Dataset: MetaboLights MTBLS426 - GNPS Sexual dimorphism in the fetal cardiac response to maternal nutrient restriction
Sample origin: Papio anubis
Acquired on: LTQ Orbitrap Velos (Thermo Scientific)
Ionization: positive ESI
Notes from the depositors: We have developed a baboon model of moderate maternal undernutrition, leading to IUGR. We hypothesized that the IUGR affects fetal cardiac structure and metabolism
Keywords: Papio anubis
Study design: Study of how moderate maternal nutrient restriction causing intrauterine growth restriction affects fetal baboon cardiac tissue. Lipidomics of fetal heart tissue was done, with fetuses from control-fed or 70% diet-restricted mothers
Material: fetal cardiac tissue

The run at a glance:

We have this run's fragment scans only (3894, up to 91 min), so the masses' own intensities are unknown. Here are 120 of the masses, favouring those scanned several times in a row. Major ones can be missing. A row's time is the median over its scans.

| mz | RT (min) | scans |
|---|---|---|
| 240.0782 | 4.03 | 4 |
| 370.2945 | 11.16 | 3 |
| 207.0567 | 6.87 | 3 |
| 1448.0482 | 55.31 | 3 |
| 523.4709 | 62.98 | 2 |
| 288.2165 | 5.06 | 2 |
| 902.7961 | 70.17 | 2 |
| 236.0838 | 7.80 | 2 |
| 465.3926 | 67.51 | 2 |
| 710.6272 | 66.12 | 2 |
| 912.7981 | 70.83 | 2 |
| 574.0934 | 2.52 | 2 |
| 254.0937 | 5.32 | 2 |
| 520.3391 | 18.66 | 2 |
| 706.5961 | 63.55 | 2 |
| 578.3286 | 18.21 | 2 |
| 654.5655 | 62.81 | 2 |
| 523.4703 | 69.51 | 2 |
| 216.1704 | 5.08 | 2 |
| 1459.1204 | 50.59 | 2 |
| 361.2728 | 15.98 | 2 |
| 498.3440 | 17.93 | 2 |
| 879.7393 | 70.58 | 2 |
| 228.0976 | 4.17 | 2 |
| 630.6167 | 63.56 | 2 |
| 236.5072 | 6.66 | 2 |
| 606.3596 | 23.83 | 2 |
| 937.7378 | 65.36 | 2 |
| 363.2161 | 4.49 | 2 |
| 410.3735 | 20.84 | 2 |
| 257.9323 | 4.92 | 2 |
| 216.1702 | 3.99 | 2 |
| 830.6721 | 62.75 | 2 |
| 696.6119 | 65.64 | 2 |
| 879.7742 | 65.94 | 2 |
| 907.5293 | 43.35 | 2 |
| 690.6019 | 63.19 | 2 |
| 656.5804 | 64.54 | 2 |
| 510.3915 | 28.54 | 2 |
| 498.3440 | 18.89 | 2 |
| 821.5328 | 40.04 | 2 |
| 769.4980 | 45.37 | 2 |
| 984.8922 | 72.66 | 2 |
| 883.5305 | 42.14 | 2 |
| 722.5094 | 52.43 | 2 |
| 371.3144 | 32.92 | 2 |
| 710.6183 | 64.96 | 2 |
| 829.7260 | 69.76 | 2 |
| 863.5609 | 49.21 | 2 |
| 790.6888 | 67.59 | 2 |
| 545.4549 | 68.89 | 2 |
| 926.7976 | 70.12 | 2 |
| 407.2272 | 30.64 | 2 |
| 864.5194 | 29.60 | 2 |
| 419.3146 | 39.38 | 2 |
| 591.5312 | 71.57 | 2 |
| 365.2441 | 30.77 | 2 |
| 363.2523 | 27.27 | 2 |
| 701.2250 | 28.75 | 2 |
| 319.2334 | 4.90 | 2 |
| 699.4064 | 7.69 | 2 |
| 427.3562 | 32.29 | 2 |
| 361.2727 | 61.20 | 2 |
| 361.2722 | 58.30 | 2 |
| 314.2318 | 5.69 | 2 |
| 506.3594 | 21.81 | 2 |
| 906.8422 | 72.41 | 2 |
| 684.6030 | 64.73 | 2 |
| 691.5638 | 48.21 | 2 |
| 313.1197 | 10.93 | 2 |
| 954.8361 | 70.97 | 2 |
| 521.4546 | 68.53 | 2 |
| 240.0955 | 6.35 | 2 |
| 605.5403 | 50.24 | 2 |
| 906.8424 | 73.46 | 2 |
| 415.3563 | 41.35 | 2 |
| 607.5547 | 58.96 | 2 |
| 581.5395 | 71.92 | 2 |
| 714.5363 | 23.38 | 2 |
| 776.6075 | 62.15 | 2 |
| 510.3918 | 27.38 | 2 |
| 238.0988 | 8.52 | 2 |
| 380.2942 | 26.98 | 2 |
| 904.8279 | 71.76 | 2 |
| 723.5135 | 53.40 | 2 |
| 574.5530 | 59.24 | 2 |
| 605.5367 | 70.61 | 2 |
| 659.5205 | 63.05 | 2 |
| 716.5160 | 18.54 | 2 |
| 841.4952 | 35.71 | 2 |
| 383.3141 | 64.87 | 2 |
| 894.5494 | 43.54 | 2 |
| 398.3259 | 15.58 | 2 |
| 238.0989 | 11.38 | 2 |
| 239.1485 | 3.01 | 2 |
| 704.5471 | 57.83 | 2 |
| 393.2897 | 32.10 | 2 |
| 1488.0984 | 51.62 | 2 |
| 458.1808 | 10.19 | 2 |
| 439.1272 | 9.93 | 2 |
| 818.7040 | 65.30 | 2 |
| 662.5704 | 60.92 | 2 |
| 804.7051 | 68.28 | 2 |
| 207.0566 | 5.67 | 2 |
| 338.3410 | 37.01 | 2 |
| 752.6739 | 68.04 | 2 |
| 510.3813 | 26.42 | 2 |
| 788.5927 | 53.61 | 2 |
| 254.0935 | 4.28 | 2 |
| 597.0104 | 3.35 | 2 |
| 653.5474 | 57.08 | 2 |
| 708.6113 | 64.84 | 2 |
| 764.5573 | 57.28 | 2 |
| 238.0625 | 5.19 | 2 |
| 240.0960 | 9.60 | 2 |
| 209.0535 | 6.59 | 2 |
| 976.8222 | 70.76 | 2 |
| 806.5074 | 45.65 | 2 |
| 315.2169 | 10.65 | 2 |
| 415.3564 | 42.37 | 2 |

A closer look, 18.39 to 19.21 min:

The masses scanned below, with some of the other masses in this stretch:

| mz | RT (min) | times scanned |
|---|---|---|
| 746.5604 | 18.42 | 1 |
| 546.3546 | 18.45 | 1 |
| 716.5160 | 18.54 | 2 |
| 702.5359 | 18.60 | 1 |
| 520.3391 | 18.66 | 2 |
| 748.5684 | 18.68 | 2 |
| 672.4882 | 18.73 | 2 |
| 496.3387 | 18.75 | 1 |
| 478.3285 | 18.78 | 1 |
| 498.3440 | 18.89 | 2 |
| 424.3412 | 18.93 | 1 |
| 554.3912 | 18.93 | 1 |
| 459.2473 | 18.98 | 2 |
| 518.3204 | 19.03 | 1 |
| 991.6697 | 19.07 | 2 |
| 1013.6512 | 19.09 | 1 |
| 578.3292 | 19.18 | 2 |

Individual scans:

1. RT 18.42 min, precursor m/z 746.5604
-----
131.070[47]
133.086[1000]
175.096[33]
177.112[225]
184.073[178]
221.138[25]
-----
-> [M+NH4]+ of C37H76O13; a weak lead is CCCCCCCCCCCCCOCCOCCOCCOCCOCCOCCOCCOCCOCCOCCOCCOCCO or something close to it.
Peak assignments: 177.112 = C8H17O4+; 133.086 = C6H13O3+; 131.070 = C6H11O3+

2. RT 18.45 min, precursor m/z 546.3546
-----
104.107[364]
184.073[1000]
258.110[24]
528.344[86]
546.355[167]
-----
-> [M+H]+ of LPC 20:3, C28H52NO7P (rule-based lipid annotation).
Peak assignments: 546.355 = C28H53NO7P+ (precursor); 528.344 = C28H51NO6P+ loss of H2O; 184.073 = C5H15NO4P+; 104.107 = C5H14NO+

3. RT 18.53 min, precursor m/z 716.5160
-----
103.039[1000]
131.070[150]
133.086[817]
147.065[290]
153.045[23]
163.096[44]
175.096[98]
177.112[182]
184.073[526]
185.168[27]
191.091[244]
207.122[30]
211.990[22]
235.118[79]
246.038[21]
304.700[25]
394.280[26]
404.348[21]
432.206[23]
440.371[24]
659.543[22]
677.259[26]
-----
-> Small ions: 133.086 C6H13O3+, 131.070 C6H11O3+, 103.039 C4H7O3+. Commonly read as 133.086 (polyethylene glycol unit), though other structures fit.

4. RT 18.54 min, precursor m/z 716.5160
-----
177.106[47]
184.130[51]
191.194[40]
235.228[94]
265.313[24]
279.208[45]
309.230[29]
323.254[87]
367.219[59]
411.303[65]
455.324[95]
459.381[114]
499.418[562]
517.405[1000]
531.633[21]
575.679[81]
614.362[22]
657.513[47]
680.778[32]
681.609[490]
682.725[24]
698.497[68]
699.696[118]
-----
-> Ion formula C35H74NO13+; adduct and structure open. A better scan would help confirm this.

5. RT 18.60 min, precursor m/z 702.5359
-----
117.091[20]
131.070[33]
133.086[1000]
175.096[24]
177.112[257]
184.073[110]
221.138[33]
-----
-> Ion C35H76NO12+, likely [M+NH4]+ of C35H72O12; structure open. Class: Organooxygen compounds.
Peak assignments: 177.112 = C8H17O4+; 133.086 = C6H13O3+
Chance of each structure for C35H72O12 [M+NH4]+: 0.23 CCCCCCCCCCCCCOCCOCCOCCOCCOCCOCCOCCOCCOCCOCCOCCO; 0.11 CC(C)CCCCCCCCCCOCCOCCOCCOCCOCCOCCOCCOCCOCCOCCOCCO; 0.66 none of these

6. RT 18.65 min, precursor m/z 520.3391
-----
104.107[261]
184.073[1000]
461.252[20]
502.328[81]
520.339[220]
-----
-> Lipid: LPC 18:2 (C26H50NO7P, [M+H]+).
Peak assignments: 520.339 = C26H51NO7P+ (precursor); 502.328 = C26H49NO6P+ loss of H2O; 184.073 = C5H15NO4P+; 104.107 = C5H14NO+

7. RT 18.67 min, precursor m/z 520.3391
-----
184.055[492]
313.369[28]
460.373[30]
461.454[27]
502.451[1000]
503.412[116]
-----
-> Ion formula C26H51NO7P+; adduct and structure open. A better scan would help confirm this. Some main peaks are unassigned, so the spectrum may be mixed.

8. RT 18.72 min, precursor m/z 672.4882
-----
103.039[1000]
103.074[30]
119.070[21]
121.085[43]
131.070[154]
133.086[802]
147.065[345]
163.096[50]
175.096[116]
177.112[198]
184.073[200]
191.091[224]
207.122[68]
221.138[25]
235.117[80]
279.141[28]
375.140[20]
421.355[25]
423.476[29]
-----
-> Ion C33H70NO12+, likely [M+NH4]+ of C33H66O12; structure open. Class: Carboxylic acids and derivatives.
Peak assignments: 235.117 = C10H19O6+; 207.122 = C9H19O5+; 191.091 = C8H15O5+; 177.112 = C8H17O4+; 175.096 = C8H15O4+; 163.096 = C7H15O4+; 147.065 = C6H11O4+; 133.086 = C6H13O3+; 131.070 = C6H11O3+; 121.085 = C5H13O3+; 103.039 = C4H7O3+
Chance of each structure for C33H66O12 [M+NH4]+: 0.19 CCCCCCCCCCCCCOCCOCCOCCOCCOCCOCCOCCOCCOCCOCC(=O)O; 0.04 CCCCCCCCCCCCCOC(=O)COCCOCCOCCOCCOCCOCCOCCOCCOCCO (in silico); 0.77 none of these

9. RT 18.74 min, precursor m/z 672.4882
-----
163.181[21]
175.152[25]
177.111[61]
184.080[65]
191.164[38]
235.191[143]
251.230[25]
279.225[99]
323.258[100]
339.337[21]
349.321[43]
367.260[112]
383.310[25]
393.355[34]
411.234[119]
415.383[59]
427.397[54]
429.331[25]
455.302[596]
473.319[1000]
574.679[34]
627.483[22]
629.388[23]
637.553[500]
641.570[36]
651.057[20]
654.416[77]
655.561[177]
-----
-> Ion formula C33H70NO12+; adduct and structure open. A better scan would help confirm this.

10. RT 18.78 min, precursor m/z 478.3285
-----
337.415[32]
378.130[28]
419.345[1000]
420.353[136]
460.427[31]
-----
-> Ion formula C24H49NO6P+; adduct and structure open. A better scan would help confirm this. Some main peaks are unassigned, so the spectrum may be mixed.

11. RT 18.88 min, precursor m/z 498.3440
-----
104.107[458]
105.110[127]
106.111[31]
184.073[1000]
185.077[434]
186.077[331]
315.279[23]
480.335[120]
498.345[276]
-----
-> Ion formula probably C24H51NO7P+. The selected precursor is its M+2 isotope peak.

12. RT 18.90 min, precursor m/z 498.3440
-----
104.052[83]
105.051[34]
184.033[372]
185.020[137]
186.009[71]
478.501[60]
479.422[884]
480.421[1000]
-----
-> Ion formula probably C24H51NO7P+. The selected precursor is its M+2 isotope peak.

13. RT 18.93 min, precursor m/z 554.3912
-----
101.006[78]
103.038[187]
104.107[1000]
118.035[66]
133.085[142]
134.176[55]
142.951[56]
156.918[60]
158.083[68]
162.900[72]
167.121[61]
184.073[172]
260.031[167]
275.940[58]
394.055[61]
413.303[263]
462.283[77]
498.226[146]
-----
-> Small ions: 104.107 C5H14NO+, 103.038 C4H7O3+. Commonly read as 104.107 (choline), though other structures fit.

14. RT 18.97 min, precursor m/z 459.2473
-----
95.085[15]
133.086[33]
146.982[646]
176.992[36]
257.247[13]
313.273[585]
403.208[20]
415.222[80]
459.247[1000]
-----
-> [M+Na]+ of C21H41O7P; a weak lead is C=COP(=O)(O)OCC(O)COC(=O)CCCCCCCCCCCCCCC or something close to it. Class: Glycerophospholipids.
Peak assignments: 459.247 = C21H41NaO7P+ (precursor); 313.273 = C19H37O3+; 176.992 = C3H7NaO5P+; 146.982 = C2H5NaO4P+; 133.086 = C6H13O3+
Chance of each structure for C21H41O7P [M+Na]+: 0.25 C=COP(=O)(O)OCC(O)COC(=O)CCCCCCCCCCCCCCC; 0.10 CCCCCCCCCCCCCCCC(=O)OCC(O)COP1(=O)OCCO1 (in silico); 0.65 none of these

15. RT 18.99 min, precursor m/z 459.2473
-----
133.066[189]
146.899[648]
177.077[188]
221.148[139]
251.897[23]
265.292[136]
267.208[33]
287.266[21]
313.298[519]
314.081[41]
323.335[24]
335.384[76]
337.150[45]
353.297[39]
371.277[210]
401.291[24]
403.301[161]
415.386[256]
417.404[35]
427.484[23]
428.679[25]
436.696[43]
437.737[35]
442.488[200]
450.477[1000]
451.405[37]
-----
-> Ion formula probably C21H41NaO7P+. A better scan would help confirm this. Some main peaks are unassigned, so the spectrum may be mixed.

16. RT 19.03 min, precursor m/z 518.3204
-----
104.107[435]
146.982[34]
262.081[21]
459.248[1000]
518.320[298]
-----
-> [M+Na]+ of LPC 16:0, C24H50NO7P.
Peak assignments: 518.320 = C24H50NNaO7P+ (precursor); 459.248 = C21H41NaO7P+ loss of C3H9N; 104.107 = C5H14NO+

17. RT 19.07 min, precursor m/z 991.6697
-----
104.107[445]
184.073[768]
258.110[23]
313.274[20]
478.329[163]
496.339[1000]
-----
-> Comes out with scan 16, and the two masses fit one molecule, C24H50NO7P, as [M+Na]+ there and [2M+H]+ here. That would make the ion C48H101N2O14P2+.
Peak assignments: 184.073 = C5H15NO4P+; 104.107 = C5H14NO+

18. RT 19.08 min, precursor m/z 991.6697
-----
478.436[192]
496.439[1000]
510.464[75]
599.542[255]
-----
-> Appears at about the same time as scan 16, and together they fit one molecule, C24H50NO7P, as [M+Na]+ there and [2M+H]+ here. The ion is then C48H101N2O14P2+.
Peak assignments: 478.436 = C27H61NO3P+

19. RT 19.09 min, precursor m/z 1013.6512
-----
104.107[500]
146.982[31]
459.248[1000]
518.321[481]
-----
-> Comes out with scan 16, and together they fit one molecule, C24H50NO7P, as [M+Na]+ there and [2M+Na]+ here. The ion is then C48H100N2NaO14P2+.
Peak assignments: 104.107 = C5H14NO+

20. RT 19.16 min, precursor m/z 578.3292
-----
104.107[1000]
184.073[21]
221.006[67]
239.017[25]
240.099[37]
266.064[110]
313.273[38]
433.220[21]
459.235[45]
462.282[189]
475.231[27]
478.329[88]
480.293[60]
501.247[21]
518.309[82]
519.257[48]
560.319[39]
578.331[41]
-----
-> Small ions: 104.107 C5H14NO+. Commonly read as 104.107 (choline), though other structures fit. Tentative formulas, best first: C29H49NNaO9+, score 0.09.

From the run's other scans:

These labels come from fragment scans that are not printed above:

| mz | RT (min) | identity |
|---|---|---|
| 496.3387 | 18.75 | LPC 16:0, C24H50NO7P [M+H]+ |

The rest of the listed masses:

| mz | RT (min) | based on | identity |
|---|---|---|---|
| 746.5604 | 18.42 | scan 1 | tentatively CCCCCCCCCCCCCOCCOCCOCCOCCOCCOCCOCCOCCOCCOCCOCCOCCO or an isomer, C37H76O13 [M+NH4]+, usually a lab contaminant |
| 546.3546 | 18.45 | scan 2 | LPC 20:3, C28H52NO7P [M+H]+ |
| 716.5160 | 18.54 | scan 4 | probably C35H74NO13+ |
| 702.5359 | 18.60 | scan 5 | probably C35H72O12 [M+NH4]+ |
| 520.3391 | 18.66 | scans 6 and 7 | LPC 18:2, C26H50NO7P [M+H]+ |
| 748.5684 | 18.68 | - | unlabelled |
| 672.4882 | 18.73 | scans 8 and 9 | probably C33H66O12 [M+NH4]+ |
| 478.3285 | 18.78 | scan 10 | probably C24H49NO6P+ (the spectrum may be mixed) |
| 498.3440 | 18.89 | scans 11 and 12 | perhaps an isotope peak of C24H51NO7P+ |
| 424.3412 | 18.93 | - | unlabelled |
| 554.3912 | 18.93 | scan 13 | unlabelled |
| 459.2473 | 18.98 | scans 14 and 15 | tentatively C=COP(=O)(O)OCC(O)COC(=O)CCCCCCCCCCCCCCC or an isomer, C21H41O7P [M+Na]+ |
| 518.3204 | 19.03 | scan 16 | LPC 16:0, C24H50NO7P [M+Na]+ |
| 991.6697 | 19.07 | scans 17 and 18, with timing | probably [2M+H]+ of the molecule that gives 518.3204 (LPC 16:0) |
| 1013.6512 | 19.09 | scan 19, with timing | probably [2M+Na]+ of the molecule that gives 518.3204 (LPC 16:0) |
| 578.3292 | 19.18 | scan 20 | unlabelled |

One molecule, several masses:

- At 19.03 min, 3 masses probably come from one molecule, LPC 16:0 (C24H50NO7P): 518.3204 [M+Na]+, 991.6697 [2M+H]+ and 1013.6512 [2M+Na]+.